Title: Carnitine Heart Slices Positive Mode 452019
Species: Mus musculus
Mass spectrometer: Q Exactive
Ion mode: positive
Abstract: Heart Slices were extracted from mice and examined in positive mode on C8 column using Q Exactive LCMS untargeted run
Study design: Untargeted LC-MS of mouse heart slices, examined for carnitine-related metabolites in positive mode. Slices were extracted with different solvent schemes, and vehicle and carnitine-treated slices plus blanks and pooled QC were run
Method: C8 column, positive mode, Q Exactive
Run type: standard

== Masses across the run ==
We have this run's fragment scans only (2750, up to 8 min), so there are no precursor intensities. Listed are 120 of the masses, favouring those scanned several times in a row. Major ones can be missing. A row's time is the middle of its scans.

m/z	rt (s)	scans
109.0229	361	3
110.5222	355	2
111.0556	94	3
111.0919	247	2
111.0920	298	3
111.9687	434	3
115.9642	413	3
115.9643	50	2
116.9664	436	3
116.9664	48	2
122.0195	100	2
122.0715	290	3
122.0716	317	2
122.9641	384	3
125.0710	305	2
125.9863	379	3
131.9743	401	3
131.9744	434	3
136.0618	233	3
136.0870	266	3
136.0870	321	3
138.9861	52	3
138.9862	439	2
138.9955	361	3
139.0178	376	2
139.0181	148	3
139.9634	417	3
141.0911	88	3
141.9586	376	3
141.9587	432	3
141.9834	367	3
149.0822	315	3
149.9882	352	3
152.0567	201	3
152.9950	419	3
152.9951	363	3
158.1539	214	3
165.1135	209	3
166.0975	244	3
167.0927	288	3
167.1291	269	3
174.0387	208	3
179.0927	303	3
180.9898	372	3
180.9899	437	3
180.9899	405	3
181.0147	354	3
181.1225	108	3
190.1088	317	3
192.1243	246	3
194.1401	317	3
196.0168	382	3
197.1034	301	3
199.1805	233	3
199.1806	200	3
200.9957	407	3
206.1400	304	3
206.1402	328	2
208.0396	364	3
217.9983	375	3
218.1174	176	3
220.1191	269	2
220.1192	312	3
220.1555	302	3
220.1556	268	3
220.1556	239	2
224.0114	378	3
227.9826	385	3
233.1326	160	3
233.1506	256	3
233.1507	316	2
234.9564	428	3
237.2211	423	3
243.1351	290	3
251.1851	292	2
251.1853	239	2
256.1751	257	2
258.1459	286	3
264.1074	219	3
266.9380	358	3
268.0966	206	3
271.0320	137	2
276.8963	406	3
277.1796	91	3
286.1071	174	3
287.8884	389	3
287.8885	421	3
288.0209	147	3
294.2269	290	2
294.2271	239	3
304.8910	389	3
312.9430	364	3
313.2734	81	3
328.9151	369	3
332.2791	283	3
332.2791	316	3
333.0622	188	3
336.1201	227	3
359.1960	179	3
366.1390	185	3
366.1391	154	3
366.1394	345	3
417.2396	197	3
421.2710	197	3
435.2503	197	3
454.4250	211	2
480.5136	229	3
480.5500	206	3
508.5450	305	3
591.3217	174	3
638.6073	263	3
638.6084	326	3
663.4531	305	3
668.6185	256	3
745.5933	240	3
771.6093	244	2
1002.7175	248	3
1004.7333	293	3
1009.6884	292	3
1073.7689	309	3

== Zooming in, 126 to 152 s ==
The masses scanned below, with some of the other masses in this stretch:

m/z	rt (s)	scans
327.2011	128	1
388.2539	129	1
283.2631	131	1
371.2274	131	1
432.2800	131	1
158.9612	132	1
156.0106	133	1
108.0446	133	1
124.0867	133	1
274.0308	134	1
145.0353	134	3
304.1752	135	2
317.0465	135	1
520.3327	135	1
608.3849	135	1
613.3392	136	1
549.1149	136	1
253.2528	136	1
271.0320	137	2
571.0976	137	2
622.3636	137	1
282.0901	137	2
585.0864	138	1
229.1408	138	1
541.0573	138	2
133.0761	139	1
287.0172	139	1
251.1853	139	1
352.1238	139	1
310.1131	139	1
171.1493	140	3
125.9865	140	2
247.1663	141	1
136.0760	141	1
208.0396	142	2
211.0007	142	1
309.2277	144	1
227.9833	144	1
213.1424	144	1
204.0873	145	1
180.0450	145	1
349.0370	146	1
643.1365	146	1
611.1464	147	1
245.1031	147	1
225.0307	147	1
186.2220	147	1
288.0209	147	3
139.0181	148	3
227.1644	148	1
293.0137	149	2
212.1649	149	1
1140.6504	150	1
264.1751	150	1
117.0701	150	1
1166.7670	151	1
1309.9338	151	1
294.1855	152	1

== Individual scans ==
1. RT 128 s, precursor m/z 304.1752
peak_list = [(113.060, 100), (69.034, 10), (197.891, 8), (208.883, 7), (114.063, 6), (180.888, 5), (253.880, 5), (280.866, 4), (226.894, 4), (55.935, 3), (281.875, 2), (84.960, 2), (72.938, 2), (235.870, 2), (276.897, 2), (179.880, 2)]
[M+NH4]+ of C14H22O6, probably C=C(C)C(=O)OCCOCCOCCOC(=O)C(=C)C. Confidence 0.73.
Possible structures for C14H22O6 [M+NH4]+ (probability):
- C=C(C)C(=O)OCCOCCOCCOC(=O)C(=C)C, p=73%
- not listed, p=27%

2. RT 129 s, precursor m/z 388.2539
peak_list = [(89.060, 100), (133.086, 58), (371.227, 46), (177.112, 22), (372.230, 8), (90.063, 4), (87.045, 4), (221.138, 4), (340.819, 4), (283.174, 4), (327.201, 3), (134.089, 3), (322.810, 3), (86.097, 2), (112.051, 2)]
Octaethylene glycol, OCCOCCOCCOCCOCCOCCOCCOCCO; C16H34O9, [M+NH4]+. No standard was run. Confidence 0.90. Likely class: Organooxygen compounds.
Possible structures for C16H34O9 [M+NH4]+ (probability):
- Octaethylene glycol, OCCOCCOCCOCCOCCOCCOCCOCCO, p=90%
- not listed, p=10%

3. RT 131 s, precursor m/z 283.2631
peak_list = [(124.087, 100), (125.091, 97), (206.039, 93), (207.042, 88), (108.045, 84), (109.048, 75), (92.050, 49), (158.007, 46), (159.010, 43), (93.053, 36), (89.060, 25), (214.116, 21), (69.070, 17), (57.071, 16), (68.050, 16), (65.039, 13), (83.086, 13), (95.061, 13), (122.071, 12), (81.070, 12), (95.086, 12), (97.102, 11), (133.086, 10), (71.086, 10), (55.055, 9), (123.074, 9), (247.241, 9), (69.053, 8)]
Composition C18H35O2+; not identified further. Much of the strong signal is not assigned to this ion.

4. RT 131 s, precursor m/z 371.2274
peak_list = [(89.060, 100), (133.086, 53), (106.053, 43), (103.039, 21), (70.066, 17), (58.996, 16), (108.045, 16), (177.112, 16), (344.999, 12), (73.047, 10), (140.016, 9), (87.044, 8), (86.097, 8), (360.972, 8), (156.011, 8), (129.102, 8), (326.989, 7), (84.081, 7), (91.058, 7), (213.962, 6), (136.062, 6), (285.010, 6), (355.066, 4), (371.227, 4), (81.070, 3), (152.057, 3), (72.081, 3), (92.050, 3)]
Comes out with scan 2, and together they fit one molecule, C16H34O9, as [M+NH4]+ there and [M+H]+ here. From this scan alone: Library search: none. Formula: undetermined. Small ions: 133.086 C6H13O3+, 108.045 C6H6NO+, 103.039 C4H7O3+, 89.060 C4H9O2+, 87.044 C4H7O2+. Often a marker: 133.086 (polyethylene glycol unit), 89.060 (polyethylene glycol unit); isomers are possible.

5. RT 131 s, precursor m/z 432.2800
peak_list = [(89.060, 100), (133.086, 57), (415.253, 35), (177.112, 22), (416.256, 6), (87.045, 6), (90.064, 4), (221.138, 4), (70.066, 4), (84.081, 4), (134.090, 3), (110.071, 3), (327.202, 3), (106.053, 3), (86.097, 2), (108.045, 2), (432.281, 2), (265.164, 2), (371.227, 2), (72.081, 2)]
[M+NH4]+ of C18H38O10, probably Nonaethylene glycol, OCCOCCOCCOCCOCCOCCOCCOCCOCCO. Confidence 0.76. Likely class: Organooxygen compounds.
Possible structures for C18H38O10 [M+NH4]+ (probability):
- Nonaethylene glycol, OCCOCCOCCOCCOCCOCCOCCOCCOCCO, p=76%
- not listed, p=24%

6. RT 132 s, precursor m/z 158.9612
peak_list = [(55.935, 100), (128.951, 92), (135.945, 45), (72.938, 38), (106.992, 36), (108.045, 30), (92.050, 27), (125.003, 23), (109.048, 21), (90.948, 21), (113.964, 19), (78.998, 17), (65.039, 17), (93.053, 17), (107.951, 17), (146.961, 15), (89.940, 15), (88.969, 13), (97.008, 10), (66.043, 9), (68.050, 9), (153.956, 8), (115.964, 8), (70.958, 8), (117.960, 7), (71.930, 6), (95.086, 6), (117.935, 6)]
Likely inorganic or metal-containing ion. Confidence 0.80.

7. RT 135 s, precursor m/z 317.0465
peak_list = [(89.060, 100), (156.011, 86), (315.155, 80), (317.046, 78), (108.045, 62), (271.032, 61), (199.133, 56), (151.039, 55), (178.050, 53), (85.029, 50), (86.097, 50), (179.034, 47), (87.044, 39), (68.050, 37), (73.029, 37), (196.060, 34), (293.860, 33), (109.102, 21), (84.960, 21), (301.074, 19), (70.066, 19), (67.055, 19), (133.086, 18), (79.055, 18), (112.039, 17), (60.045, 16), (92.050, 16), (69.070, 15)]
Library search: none. Formula: undetermined. Small ions: 151.039 C8H7O3+, 108.045 C6H6NO+, 89.060 C4H9O2+, 86.097 C5H12N+, 85.029 C4H5O2+. Often a marker: 89.060 (polyethylene glycol unit), 86.097 (leucine or isoleucine immonium); isomers are possible.

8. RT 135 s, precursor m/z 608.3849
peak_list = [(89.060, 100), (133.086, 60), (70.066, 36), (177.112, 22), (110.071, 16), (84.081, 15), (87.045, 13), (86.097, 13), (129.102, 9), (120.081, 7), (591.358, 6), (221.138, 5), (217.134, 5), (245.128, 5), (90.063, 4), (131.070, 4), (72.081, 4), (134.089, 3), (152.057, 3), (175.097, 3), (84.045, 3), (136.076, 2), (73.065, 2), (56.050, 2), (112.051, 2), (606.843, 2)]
Composition C26H58NO14+; not identified further. Confidence 0.99. Likely class: Organooxygen compounds.

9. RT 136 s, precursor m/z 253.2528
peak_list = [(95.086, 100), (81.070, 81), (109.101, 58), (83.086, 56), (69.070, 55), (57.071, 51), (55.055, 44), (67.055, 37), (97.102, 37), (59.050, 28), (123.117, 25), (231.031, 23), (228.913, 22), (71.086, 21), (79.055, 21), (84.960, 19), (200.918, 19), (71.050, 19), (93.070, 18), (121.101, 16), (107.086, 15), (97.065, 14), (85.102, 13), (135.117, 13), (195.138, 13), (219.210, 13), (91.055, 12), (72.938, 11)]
Likely formula C17H32O ([M+H]+, ion C17H33O+). Confidence 0.79.

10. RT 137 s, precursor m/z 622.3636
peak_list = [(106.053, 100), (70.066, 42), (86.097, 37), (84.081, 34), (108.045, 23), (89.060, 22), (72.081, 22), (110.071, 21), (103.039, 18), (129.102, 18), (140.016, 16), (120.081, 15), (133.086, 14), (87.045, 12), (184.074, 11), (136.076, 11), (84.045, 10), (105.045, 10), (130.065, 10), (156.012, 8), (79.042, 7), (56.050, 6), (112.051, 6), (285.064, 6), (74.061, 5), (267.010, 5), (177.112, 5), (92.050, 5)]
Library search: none. Formula: undetermined. Small ions: 108.045 C6H6NO+, 89.060 C4H9O2+, 86.097 C5H12N+, 84.081 C5H10N+, 72.081 C4H10N+. Often a marker: 89.060 (polyethylene glycol unit), 84.081 (lysine or pipecolate immonium); isomers are possible.

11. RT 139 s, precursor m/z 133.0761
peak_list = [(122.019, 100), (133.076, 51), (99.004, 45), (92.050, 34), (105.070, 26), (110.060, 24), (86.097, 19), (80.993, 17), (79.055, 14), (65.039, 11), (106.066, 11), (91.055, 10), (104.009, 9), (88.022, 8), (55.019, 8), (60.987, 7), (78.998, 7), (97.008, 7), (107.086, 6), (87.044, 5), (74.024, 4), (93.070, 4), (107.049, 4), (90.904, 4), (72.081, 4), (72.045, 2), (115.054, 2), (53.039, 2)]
Best ion formula, uncertain: C8H9N2+. This spectrum alone may not be enough to confirm it. Much of the strong signal is not assigned to this ion.

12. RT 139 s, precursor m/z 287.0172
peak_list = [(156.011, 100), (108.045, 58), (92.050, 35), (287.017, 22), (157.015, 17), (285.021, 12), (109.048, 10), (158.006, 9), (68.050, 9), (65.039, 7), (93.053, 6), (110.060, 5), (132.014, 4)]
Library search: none. Formula: undetermined. Small ions: 110.060 C6H8NO+, 108.045 C6H6NO+, 68.050 C4H6N+.

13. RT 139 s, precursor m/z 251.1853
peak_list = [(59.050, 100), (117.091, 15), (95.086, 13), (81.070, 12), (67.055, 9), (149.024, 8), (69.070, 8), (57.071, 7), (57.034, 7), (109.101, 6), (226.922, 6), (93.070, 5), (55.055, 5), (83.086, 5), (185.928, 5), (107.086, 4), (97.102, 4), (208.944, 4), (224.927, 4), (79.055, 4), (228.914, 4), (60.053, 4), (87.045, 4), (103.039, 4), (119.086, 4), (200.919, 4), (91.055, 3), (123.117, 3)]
Likely formula C12H26O5 ([M+H]+, ion C12H27O5+). Confidence 0.99. Likely class: Organooxygen compounds.
Possible structures for C12H26O5 [M+H]+ (probability):
- Tetrapropylene glycol, CC(O)COC(C)COC(C)COC(C)CO, p=42%
- CCC(O)OC(C)COCC(C)OC(O)CC, p=5%
- CC(O)COC(C)COCC(C)OCC(C)O, p=3%
- not listed, p=50%

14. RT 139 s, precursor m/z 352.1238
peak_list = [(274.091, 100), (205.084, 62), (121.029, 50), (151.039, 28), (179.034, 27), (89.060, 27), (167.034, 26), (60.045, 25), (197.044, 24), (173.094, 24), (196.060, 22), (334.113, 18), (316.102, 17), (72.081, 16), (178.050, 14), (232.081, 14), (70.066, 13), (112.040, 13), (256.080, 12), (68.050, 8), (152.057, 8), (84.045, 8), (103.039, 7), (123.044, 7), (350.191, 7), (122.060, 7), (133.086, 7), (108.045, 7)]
Likely formula C13H21NO10 ([M+H]+, ion C13H22NO10+). Confidence 1.00.

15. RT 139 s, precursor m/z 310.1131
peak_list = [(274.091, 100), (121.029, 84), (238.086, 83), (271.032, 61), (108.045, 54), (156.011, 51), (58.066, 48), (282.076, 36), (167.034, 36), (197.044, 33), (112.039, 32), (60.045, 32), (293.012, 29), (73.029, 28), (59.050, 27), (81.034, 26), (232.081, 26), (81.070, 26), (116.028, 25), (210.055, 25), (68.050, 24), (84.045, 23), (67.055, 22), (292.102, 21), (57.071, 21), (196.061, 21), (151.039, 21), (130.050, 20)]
Composition C11H20NO9+; not identified further. Confidence 1.00.

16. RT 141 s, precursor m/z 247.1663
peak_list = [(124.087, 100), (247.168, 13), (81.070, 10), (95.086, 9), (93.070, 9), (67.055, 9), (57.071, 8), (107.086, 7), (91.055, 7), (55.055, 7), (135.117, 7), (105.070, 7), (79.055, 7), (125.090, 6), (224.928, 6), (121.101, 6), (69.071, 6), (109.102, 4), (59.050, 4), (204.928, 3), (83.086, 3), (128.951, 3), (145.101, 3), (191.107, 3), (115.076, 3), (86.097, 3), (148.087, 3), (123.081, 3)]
Composition C12H19N6+; not identified further. Confidence 0.90.

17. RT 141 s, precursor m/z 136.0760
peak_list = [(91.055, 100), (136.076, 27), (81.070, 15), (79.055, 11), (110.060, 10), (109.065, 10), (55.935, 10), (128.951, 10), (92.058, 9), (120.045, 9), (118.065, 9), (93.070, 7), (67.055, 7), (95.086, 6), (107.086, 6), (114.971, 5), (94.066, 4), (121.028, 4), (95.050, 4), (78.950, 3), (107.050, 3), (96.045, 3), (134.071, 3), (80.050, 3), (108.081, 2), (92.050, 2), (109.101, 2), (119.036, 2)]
Composition C8H10NO+; not identified further. Confidence 1.00.

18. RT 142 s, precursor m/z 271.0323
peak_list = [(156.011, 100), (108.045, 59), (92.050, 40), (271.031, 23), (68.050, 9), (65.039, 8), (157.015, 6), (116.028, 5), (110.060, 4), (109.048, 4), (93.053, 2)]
Neutral formula C9H10N4O2S2 ([M+H]+); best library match sulfamethizole, SMILES Cc1nnc(NS(=O)(=O)c2ccc(N)cc2)s1. Belongs to Benzenoids > Benzene and substituted derivatives.

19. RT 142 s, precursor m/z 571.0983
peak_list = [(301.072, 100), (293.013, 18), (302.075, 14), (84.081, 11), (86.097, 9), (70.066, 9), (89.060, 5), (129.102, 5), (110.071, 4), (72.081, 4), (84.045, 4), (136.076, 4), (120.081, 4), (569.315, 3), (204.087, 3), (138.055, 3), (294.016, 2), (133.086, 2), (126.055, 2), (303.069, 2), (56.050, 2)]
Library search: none. Formula: undetermined. Small ions: 89.060 C4H9O2+, 86.097 C5H12N+, 84.081 C5H10N+.

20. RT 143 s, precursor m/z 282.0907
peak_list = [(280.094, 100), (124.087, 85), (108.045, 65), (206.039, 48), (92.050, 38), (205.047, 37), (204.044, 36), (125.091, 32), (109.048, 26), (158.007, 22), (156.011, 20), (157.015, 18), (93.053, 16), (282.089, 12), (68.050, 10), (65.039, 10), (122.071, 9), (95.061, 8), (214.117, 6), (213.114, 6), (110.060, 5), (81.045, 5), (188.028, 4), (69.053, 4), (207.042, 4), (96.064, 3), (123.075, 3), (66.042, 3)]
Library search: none. Formula: undetermined. Losses from the precursor: C6H6 to 204.044. Small ions: 124.087 C6H10N3+, 122.071 C6H8N3+, 108.045 C6H6NO+, 95.061 C5H7N2+, 92.050 C6H6N+.

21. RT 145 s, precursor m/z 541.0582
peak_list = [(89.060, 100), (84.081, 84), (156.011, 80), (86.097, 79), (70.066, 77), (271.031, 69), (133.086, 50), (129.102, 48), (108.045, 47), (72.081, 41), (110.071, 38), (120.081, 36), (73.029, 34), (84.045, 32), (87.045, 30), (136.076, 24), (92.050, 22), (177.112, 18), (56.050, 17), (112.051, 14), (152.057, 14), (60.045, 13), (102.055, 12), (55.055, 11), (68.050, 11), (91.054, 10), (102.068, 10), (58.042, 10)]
Elutes with scan 18, and the two masses fit one molecule, C9H10N4O2S2, as [M+H]+ there and [2M+H]+ here. Without that clue: Possibly a dimer of the ion at 271.031. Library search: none. Formula: undetermined. Small ions: 133.086 C6H13O3+, 129.102 C6H13N2O+, 89.060 C4H9O2+, 86.097 C5H12N+, 84.081 C5H10N+. Often a marker: 133.086 (polyethylene glycol unit), 89.060 (polyethylene glycol unit), 86.097 (leucine or isoleucine immonium); isomers are possible.

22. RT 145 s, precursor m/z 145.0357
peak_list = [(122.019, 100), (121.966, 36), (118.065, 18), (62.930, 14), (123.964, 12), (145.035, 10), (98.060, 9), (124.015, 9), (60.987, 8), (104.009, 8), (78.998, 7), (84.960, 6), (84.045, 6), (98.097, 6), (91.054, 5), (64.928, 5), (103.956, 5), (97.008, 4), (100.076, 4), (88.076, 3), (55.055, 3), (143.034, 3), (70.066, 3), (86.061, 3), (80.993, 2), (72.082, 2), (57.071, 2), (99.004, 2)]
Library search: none. Formula: undetermined. Small ions: 84.045 C4H6NO+.

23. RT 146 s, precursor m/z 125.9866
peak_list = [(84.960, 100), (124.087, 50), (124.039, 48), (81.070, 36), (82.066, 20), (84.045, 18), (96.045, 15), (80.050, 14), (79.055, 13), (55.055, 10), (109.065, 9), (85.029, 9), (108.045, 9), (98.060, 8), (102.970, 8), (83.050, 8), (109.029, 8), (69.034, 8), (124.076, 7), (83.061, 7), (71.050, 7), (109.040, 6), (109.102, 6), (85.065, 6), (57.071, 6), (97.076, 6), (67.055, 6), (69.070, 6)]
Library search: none. Formula: undetermined.

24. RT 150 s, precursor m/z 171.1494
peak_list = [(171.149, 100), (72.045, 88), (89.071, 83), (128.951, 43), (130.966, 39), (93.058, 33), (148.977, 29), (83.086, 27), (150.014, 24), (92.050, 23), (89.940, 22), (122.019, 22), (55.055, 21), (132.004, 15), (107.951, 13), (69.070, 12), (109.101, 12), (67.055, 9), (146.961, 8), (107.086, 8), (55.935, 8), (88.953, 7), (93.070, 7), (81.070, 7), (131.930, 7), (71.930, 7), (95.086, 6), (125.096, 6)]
Likely formula C9H18N2O ([M+H]+, ion C9H19N2O+). Confidence 0.81.

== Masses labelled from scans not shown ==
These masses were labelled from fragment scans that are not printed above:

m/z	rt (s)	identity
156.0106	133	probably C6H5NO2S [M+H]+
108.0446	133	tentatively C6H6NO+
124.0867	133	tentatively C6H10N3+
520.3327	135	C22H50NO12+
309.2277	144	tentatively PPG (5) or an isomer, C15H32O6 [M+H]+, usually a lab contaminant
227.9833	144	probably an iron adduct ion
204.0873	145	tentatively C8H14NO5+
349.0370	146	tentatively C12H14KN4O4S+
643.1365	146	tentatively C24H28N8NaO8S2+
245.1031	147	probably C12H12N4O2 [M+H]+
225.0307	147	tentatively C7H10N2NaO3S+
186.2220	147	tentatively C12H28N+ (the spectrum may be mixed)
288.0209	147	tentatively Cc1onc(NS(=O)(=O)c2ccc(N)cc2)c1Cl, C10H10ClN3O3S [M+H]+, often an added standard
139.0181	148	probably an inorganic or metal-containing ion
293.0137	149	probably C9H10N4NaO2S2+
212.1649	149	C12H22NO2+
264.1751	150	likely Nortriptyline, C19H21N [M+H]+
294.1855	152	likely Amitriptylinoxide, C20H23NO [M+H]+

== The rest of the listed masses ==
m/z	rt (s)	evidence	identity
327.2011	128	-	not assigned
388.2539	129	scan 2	Octaethylene glycol, C16H34O9 [M+NH4]+, usually a lab contaminant
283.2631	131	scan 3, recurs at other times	probably C18H35O2+ (the spectrum may be mixed) (perhaps background, or a peak's tail)
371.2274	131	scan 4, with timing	probably [M+H]+ of the molecule that gives 388.2539 (Octaethylene glycol), usually a lab contaminant
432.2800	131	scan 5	likely Nonaethylene glycol, C18H38O10 [M+NH4]+, usually a lab contaminant
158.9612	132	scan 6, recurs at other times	probably an inorganic or metal-containing ion (perhaps background, or a peak's tail)
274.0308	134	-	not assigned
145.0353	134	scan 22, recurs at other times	not assigned (perhaps background, or a peak's tail)
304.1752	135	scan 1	likely C=C(C)C(=O)OCCOCCOCCOC(=O)C(=C)C, C14H22O6 [M+NH4]+, usually a lab contaminant
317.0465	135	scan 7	not assigned
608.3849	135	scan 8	C26H58NO14+
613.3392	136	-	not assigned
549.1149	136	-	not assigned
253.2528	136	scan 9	probably C17H32O [M+H]+
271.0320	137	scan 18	putatively sulfamethizole, C9H10N4O2S2 [M+H]+, often an added standard
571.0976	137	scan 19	not assigned
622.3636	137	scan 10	not assigned
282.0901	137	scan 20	not assigned
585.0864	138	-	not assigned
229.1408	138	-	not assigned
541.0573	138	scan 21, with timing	probably [2M+H]+ of the molecule that gives 271.0320 (putatively sulfamethizole), often an added standard
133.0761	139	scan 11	tentatively C8H9N2+ (the spectrum may be mixed)
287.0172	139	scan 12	not assigned
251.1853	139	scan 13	probably C12H26O5 [M+H]+
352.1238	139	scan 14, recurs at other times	probably C13H21NO10 [M+H]+ (perhaps background, or a peak's tail)
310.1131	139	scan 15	C11H20NO9+
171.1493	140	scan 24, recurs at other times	probably C9H18N2O [M+H]+ (perhaps background, or a peak's tail)
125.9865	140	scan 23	not assigned
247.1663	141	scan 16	C12H19N6+
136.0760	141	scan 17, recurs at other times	C8H10NO+ (perhaps background, or a peak's tail)
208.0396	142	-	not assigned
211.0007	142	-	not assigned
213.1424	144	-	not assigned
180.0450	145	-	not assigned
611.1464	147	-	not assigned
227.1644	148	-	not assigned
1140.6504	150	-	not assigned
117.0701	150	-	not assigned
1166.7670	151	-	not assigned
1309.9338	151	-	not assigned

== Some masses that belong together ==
- At 129 s, 2 masses probably come from one molecule, Octaethylene glycol (C16H34O9), usually a lab contaminant: 388.2539 [M+NH4]+ and 371.2274 [M+H]+.
- At 137 s, 2 masses probably come from one molecule, putatively sulfamethizole (C9H10N4O2S2), often an added standard: 271.0320 [M+H]+ and 541.0573 [2M+H]+.